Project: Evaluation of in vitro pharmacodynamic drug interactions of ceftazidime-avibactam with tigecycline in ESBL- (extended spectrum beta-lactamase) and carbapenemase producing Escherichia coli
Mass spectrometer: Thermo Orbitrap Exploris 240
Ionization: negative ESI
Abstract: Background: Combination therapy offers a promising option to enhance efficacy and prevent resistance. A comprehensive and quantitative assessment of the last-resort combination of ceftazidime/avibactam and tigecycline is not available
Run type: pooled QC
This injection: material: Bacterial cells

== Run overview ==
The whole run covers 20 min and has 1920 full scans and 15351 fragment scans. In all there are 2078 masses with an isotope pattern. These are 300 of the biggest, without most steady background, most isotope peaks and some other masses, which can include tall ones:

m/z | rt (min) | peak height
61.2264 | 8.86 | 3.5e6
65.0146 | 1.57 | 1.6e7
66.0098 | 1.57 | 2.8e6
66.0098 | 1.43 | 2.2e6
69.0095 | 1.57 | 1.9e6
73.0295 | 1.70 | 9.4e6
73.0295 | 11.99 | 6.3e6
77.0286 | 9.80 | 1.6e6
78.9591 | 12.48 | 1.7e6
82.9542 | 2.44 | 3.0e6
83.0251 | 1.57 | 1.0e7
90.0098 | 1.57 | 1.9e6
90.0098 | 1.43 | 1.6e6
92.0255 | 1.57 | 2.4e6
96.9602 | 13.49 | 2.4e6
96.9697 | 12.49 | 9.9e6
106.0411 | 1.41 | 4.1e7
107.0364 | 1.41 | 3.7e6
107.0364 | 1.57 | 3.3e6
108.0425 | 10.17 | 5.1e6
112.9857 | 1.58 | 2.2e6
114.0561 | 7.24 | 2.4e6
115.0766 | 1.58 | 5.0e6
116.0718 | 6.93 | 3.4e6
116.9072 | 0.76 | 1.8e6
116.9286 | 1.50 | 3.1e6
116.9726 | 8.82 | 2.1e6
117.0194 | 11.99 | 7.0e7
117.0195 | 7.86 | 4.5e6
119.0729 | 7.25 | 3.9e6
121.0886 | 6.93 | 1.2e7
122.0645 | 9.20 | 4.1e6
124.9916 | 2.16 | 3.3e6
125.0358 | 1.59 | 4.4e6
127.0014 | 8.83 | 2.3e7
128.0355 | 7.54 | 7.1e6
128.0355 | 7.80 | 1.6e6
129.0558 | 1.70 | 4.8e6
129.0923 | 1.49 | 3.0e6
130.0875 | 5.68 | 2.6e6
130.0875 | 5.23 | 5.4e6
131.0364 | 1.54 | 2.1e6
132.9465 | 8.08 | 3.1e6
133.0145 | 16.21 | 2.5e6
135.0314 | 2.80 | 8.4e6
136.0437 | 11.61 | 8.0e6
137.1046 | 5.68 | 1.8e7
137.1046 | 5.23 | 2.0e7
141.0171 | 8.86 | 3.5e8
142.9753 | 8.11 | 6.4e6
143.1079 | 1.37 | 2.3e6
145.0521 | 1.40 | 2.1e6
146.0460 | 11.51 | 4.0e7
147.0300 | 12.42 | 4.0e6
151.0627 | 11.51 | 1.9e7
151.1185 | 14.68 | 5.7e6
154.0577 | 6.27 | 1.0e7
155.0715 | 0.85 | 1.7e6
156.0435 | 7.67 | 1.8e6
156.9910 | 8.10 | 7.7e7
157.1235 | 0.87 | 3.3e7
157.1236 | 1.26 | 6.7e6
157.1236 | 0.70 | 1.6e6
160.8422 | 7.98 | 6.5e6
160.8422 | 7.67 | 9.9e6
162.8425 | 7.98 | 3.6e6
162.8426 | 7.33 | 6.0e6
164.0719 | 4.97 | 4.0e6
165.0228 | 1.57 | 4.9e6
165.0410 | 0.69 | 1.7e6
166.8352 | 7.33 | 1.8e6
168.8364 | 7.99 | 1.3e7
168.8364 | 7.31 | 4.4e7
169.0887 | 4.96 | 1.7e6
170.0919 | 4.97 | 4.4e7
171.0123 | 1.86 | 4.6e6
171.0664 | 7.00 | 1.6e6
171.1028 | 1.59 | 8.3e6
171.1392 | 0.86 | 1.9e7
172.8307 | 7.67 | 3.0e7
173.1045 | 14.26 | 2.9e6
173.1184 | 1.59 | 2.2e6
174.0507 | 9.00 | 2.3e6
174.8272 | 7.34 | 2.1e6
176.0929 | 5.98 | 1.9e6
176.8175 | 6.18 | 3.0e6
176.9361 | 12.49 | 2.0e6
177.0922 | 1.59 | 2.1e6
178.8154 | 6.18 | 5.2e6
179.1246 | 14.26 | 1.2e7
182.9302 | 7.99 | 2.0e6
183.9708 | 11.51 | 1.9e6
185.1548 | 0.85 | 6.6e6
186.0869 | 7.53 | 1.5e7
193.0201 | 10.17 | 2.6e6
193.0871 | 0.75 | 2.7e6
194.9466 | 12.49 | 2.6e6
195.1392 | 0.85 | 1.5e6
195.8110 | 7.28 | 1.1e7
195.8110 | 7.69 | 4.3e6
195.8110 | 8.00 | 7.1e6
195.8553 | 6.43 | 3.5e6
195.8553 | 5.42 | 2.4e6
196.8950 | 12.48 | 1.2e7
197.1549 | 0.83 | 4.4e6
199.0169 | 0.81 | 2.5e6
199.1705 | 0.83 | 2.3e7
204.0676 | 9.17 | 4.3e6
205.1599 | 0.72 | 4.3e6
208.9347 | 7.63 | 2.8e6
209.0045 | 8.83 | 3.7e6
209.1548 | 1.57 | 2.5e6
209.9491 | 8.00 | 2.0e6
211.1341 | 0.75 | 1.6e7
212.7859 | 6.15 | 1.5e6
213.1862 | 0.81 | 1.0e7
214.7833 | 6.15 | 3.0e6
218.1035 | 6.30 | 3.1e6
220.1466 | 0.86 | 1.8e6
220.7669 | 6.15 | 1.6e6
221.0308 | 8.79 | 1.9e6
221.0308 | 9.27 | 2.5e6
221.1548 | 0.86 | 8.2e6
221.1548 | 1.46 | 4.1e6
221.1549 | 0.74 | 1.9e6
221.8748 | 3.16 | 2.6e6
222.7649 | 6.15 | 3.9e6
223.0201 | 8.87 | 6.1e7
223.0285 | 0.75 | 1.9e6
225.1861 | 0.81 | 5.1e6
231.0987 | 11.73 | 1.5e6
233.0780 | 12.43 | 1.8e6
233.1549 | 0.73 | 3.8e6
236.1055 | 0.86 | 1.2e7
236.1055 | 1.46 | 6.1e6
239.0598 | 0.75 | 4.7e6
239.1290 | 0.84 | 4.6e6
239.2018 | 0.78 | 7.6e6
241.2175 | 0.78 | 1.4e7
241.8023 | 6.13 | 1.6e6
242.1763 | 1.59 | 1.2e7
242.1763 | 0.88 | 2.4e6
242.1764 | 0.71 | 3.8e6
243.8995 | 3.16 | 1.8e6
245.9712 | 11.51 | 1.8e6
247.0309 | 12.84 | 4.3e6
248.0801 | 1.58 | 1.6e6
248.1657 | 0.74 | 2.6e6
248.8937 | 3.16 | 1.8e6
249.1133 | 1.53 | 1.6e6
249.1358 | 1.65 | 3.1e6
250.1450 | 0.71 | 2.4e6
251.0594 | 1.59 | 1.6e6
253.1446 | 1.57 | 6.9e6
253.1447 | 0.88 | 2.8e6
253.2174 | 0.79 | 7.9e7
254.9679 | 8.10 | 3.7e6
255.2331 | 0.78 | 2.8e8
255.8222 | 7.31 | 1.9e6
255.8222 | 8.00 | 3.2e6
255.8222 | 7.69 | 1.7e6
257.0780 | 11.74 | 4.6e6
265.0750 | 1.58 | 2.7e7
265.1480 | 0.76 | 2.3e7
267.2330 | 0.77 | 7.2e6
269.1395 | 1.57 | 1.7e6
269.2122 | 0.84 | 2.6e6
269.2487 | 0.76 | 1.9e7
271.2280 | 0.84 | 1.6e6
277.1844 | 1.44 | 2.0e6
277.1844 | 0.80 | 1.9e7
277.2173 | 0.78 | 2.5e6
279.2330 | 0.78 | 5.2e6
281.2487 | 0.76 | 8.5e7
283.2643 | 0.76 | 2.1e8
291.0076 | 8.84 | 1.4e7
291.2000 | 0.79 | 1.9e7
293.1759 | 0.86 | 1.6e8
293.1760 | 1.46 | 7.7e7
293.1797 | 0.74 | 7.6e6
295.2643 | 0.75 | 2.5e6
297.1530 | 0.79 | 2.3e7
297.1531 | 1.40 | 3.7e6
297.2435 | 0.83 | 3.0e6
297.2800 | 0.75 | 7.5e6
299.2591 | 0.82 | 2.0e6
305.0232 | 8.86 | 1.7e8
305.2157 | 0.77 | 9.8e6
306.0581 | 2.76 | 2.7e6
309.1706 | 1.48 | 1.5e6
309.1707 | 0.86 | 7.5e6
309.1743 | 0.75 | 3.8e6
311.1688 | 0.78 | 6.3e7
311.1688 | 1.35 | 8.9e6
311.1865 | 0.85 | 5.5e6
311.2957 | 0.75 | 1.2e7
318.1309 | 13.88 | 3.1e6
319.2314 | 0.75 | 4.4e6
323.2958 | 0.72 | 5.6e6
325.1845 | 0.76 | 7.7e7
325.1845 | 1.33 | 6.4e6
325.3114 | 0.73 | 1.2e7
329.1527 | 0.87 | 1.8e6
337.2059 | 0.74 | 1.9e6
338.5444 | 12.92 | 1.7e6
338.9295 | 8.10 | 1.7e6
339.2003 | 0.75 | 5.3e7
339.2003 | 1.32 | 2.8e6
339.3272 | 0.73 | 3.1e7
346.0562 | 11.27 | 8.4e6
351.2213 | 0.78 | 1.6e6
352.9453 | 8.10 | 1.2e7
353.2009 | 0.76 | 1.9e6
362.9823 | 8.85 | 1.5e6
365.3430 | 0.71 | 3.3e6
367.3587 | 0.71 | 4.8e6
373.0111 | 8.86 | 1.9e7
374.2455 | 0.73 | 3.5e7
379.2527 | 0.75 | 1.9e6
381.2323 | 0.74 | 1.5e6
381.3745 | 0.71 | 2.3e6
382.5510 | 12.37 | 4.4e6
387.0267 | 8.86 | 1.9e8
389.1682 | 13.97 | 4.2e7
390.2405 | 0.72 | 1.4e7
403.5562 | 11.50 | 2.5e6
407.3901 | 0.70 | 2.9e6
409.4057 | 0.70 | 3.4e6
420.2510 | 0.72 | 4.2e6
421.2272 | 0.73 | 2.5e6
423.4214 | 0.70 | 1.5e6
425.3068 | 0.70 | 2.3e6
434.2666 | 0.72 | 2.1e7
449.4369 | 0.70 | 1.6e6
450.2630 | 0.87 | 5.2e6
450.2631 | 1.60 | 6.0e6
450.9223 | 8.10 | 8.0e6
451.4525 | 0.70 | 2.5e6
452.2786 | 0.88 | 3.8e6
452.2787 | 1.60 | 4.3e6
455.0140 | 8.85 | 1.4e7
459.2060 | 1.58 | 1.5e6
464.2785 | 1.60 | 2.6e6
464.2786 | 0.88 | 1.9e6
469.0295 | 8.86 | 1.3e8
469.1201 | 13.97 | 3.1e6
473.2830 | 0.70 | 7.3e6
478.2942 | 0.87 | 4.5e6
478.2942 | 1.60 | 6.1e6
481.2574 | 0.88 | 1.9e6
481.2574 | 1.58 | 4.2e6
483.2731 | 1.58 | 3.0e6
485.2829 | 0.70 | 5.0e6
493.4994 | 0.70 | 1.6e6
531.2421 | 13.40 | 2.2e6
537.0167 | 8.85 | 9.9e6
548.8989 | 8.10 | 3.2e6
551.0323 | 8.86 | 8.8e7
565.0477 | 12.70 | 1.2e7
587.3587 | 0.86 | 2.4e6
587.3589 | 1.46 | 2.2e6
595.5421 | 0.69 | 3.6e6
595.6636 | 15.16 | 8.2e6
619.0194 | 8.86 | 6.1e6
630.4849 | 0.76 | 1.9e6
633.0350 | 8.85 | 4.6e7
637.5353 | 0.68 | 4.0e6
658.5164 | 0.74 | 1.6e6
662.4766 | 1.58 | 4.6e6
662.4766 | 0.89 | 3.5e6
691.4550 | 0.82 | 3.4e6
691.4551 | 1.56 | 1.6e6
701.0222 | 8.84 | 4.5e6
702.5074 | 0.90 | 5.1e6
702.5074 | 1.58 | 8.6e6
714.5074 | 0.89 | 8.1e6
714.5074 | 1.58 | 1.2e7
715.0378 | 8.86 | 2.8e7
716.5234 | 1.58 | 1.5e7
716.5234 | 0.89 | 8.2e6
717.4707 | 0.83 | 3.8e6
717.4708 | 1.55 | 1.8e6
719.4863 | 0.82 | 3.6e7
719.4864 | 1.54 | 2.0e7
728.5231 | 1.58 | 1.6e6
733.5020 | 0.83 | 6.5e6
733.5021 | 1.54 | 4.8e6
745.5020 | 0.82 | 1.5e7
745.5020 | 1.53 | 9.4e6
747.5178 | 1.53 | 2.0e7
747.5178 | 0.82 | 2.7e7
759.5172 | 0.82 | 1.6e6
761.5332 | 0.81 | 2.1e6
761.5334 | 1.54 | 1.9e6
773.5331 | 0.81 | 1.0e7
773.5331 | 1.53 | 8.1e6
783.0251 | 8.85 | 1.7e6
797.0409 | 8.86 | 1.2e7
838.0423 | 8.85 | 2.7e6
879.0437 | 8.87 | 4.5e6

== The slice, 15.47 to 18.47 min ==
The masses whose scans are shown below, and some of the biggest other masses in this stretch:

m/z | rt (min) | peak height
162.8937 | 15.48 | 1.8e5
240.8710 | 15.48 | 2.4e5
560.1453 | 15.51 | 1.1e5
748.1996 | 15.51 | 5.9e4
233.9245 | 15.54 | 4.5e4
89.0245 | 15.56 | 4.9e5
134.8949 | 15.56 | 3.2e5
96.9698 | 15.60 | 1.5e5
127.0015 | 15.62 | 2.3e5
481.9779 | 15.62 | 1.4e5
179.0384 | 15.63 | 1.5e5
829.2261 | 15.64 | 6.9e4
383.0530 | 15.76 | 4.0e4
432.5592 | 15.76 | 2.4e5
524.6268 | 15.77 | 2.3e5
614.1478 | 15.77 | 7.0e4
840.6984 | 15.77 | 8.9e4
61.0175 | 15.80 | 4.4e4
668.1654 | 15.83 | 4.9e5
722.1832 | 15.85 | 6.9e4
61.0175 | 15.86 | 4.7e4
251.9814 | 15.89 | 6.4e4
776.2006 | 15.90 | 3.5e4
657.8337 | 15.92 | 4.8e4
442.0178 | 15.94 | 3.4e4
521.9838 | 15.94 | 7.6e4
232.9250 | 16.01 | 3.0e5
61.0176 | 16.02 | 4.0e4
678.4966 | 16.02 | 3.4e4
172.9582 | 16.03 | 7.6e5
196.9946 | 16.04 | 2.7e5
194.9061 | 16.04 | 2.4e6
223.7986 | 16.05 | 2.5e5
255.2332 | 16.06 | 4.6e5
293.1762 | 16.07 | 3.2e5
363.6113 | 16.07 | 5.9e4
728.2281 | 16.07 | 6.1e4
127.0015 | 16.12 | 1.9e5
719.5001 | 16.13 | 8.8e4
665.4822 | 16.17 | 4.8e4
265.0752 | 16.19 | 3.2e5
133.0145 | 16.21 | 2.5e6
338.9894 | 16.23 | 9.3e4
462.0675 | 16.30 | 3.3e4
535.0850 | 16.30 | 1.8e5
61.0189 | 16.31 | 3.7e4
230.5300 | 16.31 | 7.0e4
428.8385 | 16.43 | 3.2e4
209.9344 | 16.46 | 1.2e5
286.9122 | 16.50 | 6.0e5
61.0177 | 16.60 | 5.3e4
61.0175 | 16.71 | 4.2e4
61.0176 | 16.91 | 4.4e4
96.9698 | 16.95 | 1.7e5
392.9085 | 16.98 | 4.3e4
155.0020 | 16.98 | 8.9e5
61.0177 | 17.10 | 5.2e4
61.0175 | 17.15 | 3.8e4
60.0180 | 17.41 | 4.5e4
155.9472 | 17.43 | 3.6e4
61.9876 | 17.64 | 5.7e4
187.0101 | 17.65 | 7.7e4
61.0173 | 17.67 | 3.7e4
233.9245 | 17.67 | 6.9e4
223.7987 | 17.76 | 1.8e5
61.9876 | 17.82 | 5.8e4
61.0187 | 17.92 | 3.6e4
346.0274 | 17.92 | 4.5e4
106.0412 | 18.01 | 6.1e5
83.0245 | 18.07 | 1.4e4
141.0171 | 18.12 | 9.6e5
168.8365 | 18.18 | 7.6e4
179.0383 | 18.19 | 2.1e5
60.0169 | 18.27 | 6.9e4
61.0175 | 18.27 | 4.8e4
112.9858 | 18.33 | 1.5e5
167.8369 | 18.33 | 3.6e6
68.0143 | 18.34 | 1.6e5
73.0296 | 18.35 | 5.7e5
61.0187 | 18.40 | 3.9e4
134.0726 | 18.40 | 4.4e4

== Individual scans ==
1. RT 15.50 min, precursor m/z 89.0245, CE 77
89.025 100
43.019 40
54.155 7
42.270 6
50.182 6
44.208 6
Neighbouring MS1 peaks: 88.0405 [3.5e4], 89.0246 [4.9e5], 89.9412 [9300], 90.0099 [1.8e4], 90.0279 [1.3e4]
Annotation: Composition C3H5O3-; not identified further. This scan alone may not settle the call.
Peak formulas, by exact mass:
  43.019 = C2H3O- (loss of CH2O2)
  89.025 = precursor

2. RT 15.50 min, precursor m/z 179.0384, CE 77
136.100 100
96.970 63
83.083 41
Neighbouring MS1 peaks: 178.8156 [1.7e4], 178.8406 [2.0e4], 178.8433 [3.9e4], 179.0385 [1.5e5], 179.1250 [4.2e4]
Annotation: Best ion formula, uncertain: C6H11O4S-. Another ion of the same compound would help confirm this. Some main peaks are unassigned, so the spectrum may be mixed. The spectrum may be mixed.

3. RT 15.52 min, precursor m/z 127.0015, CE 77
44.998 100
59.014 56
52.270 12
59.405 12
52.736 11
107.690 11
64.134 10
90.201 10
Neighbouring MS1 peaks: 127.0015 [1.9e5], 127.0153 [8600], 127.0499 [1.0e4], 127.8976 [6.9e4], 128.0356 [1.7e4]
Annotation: Probably not a sample metabolite as such: salt cluster ion, C3H4O4Na-.

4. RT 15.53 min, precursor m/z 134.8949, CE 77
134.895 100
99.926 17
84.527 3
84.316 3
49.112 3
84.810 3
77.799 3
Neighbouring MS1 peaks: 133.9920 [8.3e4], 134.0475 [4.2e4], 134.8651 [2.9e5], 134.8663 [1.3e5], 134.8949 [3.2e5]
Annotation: Reads as inorganic or metal-containing ion. This scan alone may not settle the call. The spectrum may be mixed.

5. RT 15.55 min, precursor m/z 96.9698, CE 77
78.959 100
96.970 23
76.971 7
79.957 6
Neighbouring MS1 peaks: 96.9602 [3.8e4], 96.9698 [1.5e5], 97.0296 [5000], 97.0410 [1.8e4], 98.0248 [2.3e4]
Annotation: Best ion formula, uncertain: CH2ClO3-. This scan alone may not settle the call.
Peak formulas, by exact mass:
  78.959 = CClO2- (loss of H2O)
  96.970 = precursor
Ranked candidates for CH3ClO3 [M-H]-:
  chloromethanetriol, OC(O)(O)Cl, p=0.19
  not listed, p=0.81

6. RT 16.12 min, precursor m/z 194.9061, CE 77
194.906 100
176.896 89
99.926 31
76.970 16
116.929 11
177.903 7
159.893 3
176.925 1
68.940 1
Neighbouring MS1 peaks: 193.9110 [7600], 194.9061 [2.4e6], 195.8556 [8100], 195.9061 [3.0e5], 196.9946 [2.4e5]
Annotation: Reads as inorganic or metal-containing ion.

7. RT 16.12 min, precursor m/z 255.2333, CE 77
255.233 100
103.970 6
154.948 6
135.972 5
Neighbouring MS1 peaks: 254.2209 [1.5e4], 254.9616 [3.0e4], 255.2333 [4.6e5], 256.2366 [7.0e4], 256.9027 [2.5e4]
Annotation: Best ion formula, uncertain: C16H31O2-.

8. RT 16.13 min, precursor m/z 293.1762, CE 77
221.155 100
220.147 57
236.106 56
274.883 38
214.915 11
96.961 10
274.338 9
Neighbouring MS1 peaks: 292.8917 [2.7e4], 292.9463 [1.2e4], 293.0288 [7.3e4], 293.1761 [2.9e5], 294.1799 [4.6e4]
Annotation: Tentative formulas, best first: C17H25O4- 0.84.

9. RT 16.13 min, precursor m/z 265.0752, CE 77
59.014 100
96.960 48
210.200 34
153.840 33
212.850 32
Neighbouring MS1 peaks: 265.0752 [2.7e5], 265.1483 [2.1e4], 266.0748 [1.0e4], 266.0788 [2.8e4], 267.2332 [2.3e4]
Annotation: Composition C10H17O6S-; not identified further.
Peak formulas, by exact mass:
  59.014 = C2H3O2-
  96.960 = HO4S- (loss of C10H16O2)

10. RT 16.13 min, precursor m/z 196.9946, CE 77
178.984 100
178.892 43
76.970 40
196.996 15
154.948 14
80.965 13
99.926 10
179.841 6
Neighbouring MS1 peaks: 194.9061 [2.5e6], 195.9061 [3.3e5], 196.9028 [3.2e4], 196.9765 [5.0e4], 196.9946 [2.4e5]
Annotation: Reads as inorganic or metal-containing ion.

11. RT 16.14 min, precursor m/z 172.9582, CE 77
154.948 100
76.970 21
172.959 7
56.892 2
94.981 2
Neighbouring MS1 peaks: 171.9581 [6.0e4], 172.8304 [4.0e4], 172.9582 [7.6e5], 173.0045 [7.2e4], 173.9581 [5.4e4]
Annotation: Reads as inorganic or metal-containing ion.

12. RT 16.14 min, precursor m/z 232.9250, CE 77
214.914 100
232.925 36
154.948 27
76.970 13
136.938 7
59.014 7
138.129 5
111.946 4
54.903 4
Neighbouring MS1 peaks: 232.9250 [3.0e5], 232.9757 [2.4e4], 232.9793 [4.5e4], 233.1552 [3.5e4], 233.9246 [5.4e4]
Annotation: Reads as inorganic or metal-containing ion.

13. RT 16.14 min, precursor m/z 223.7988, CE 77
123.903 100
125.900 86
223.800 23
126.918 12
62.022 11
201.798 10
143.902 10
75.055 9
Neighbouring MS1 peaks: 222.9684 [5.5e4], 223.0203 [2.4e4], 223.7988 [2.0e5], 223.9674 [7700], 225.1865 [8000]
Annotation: Reads as inorganic or metal-containing ion.

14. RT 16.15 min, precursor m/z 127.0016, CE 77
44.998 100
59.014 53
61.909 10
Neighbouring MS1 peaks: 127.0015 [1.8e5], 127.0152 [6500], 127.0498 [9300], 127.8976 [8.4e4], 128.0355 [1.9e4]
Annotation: Probably not a sample metabolite as such: salt cluster ion, C3H4O4Na-.

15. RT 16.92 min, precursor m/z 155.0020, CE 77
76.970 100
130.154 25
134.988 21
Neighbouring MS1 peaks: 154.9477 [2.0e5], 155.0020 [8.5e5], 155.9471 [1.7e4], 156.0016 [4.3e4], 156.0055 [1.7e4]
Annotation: Composition C3H7O5S-; not identified further.
Peak formulas, by exact mass:
  76.970 = CHO2S- (loss of C2H6O3)
Ranked candidates for C3H8O5S [M-H]-:
  methyl 2,2-dihydroxyethanesulfonate, COS(=O)(=O)CC(O)O, p=0.12
  2-hydroxypropan-2-yl hydrogen sulfate, CC(C)(O)OS(=O)(=O)O, p=0.04
  2,3-dihydroxypropyl hydrogen sulfite, O=S(O)OCC(O)CO, p=0.03
  not listed, p=0.81

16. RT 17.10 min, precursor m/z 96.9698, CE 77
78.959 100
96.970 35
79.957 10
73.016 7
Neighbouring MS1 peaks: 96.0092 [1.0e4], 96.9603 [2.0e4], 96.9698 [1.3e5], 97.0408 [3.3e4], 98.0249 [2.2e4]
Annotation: Composition CH2ClO3-; not identified further.
Peak formulas, by exact mass:
  78.959 = CClO2- (loss of H2O)
  96.970 = precursor
Ranked candidates for CH3ClO3 [M-H]-:
  chloromethanetriol, OC(O)(O)Cl, p=0.27
  not listed, p=0.73

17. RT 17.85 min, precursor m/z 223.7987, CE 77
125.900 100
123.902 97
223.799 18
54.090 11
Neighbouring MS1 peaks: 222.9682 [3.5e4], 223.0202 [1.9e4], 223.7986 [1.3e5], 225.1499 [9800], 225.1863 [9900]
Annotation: Reads as inorganic or metal-containing ion. This scan alone may not settle the call.

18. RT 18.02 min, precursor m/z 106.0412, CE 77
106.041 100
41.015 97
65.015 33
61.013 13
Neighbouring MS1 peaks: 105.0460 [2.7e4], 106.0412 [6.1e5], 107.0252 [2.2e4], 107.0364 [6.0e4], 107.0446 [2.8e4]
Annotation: Likely formula C5H5N3 ([M-H]-, ion C5H4N3-).
Peak formulas, by exact mass:
  65.015 = C3HN2- (loss of C2H3N)
  106.041 = precursor

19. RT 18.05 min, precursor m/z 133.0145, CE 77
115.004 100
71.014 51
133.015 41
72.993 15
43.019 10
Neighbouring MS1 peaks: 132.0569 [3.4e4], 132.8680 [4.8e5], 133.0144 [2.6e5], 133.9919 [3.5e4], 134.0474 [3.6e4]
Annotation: Composition C4H5O5-; not identified further.
Peak formulas, by exact mass:
  43.019 = C2H3O- (loss of C2H2O4)
  71.014 = C3H3O2- (loss of CH2O3)
  72.993 = C2HO3- (loss of C2H4O2)
  115.004 = C4H3O4- (loss of H2O)
  133.015 = precursor

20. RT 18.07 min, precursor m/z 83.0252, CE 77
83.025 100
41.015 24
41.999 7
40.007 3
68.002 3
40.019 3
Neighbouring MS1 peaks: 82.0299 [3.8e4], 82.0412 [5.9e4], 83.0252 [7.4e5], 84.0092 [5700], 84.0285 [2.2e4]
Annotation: Composition C3H3N2O-; not identified further.
Peak formulas, by exact mass:
  40.019 = C2H2N- (loss of HNCO)
  41.999 = CNO- (loss of C2H3N)
  68.002 = C2N2O-•
  83.025 = precursor

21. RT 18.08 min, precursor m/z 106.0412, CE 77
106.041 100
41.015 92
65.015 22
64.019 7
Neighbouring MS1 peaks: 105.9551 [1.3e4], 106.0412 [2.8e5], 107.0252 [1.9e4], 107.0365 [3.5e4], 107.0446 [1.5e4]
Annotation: Likely formula C5H5N3 ([M-H]-, ion C5H4N3-).
Peak formulas, by exact mass:
  64.019 = C4H2N- (loss of CH2N2)
  65.015 = C3HN2- (loss of C2H3N)
  106.041 = precursor
Ranked candidates for C5H5N3 [M-H]-:
  5-ethynyl-1H-imidazol-2-amine, C#Cc1cnc(N)[nH]1, p=0.10
  CC(CC#N)=NC#N (in silico), p=0.04
  not listed, p=0.86

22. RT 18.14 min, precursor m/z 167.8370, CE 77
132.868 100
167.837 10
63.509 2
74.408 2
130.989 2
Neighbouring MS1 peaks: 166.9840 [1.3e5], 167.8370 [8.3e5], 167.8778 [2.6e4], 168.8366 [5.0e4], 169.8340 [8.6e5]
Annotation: Reads as inorganic or metal-containing ion. This scan alone may not settle the call.

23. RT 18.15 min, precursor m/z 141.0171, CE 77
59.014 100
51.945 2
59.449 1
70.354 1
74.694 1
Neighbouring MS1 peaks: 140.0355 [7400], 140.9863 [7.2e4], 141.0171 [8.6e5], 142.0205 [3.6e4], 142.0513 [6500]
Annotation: Best ion formula, uncertain: C4H6NaO4-. Another ion of the same compound would help confirm this.
Peak formulas, by exact mass:
  59.014 = C2H3O2- (loss of C2H3NaO2)

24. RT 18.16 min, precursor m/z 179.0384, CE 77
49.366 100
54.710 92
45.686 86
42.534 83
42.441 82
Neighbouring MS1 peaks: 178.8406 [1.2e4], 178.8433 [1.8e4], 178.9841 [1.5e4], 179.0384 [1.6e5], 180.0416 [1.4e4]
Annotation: Best ion formula, uncertain: C6H11O4S-. This scan alone may not settle the call. Some main peaks are unassigned, so the spectrum may be mixed.

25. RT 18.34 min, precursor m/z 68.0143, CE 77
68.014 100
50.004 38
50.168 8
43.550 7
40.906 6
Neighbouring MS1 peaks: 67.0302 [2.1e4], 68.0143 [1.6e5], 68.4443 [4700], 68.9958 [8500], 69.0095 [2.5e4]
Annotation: Likely formula C3H3NO ([M-H]-, ion C3H2NO-).
Peak formulas, by exact mass:
  50.004 = C3N- (loss of H2O)
  68.014 = precursor

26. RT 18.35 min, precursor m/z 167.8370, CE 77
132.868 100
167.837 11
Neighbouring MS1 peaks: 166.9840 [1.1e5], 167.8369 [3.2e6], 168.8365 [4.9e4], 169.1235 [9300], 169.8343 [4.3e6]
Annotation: Reads as inorganic or metal-containing ion. This scan alone may not settle the call.

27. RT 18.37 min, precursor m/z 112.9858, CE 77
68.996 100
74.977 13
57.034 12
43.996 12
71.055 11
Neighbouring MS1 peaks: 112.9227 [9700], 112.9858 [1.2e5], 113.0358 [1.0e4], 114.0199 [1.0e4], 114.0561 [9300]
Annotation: Tentatively Trifluoroacetic acid, O=C(O)C(F)(F)F (C2HF3O2, [M-H]-). Class: Carboxylic acids and derivatives.
Peak formulas, by exact mass:
  68.996 = CF3- (loss of CO2)
Ranked candidates for C2HF3O2 [M-H]-:
  Trifluoroacetic acid, O=C(O)C(F)(F)F, p=0.55
  2,2-difluoro-2-hydroxyacetyl fluoride, O=C(F)C(O)(F)F, p=0.11
  3,3,4-trifluorodioxetane, FC1OOC1(F)F, p=0.05
  not listed, p=0.29

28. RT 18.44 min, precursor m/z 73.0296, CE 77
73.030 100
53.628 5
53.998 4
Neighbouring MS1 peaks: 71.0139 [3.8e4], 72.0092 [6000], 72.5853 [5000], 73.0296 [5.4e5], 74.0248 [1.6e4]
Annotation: Composition C3H5O2-; not identified further. This scan alone may not settle the call.

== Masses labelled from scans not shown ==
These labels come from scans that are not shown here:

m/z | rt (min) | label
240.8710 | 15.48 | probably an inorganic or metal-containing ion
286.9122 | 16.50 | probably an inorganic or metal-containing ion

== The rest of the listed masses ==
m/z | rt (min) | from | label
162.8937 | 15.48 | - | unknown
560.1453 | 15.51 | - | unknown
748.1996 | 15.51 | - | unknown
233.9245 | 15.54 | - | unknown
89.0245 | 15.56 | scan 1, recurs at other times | probably C3H5O3- (perhaps background, or a peak's tail)
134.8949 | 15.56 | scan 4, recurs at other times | probably an inorganic or metal-containing ion (perhaps background, or a peak's tail)
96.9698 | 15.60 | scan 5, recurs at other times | tentatively CH2ClO3- (perhaps background, or a peak's tail)
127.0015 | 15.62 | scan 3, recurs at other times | probably a salt cluster ion (perhaps background, or a peak's tail)
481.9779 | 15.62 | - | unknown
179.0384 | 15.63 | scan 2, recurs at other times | tentatively C6H11O4S- (the spectrum may be mixed) (perhaps background, or a peak's tail)
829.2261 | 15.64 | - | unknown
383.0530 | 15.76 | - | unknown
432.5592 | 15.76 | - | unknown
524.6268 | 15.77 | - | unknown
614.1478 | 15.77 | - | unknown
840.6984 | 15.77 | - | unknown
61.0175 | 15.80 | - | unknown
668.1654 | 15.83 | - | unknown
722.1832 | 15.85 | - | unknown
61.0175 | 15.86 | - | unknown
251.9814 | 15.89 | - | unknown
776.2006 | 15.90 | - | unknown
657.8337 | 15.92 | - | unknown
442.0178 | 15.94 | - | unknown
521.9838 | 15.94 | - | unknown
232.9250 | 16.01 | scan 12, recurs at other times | probably an inorganic or metal-containing ion (perhaps background, or a peak's tail)
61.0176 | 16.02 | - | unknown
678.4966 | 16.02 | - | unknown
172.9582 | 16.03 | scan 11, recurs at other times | probably an inorganic or metal-containing ion (perhaps background, or a peak's tail)
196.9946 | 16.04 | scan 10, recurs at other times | probably an inorganic or metal-containing ion (perhaps background, or a peak's tail)
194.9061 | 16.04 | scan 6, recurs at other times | probably an inorganic or metal-containing ion (perhaps background, or a peak's tail)
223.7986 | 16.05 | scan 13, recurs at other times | probably an inorganic or metal-containing ion (perhaps background, or a peak's tail)
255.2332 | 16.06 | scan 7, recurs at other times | tentatively C16H31O2- (perhaps background, or a peak's tail)
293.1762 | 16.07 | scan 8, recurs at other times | unknown (perhaps background, or a peak's tail)
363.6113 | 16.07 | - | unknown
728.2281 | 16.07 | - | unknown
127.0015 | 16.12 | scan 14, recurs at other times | probably a salt cluster ion (perhaps background, or a peak's tail)
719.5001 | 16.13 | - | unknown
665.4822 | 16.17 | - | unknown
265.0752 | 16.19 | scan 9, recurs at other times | C10H17O6S- (perhaps background, or a peak's tail)
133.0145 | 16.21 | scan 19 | C4H5O5-
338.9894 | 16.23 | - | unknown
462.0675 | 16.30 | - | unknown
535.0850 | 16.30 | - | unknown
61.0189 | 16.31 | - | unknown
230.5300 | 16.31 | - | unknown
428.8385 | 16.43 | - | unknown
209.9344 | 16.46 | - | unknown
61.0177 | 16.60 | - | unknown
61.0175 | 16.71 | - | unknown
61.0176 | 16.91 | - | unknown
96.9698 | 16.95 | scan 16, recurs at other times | CH2ClO3- (perhaps background, or a peak's tail)
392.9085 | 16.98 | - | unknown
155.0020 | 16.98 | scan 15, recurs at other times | C3H7O5S- (perhaps background, or a peak's tail)
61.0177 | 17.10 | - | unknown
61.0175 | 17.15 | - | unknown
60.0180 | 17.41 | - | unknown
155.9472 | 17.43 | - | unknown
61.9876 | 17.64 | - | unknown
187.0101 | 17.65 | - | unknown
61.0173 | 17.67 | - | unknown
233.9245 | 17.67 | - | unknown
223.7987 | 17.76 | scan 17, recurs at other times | probably an inorganic or metal-containing ion (perhaps background, or a peak's tail)
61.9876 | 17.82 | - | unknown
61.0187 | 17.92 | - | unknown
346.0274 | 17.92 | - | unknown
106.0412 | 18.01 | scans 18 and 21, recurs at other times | probably C5H5N3 [M-H]- (perhaps background, or a peak's tail)
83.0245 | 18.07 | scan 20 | C3H3N2O-
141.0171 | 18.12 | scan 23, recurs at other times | tentatively C4H6NaO4- (perhaps background, or a peak's tail)
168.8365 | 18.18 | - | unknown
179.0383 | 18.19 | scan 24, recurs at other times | tentatively C6H11O4S- (the spectrum may be mixed) (perhaps background, or a peak's tail)
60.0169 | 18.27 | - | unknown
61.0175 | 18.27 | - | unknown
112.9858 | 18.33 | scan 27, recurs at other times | tentatively Trifluoroacetic acid, C2HF3O2 [M-H]-, usually a lab contaminant (perhaps background, or a peak's tail)
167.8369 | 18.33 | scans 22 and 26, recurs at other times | probably an inorganic or metal-containing ion (perhaps background, or a peak's tail)
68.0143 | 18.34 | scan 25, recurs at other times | probably C3H3NO [M-H]- (perhaps background, or a peak's tail)
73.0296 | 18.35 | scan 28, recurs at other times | probably C3H5O2- (perhaps background, or a peak's tail)
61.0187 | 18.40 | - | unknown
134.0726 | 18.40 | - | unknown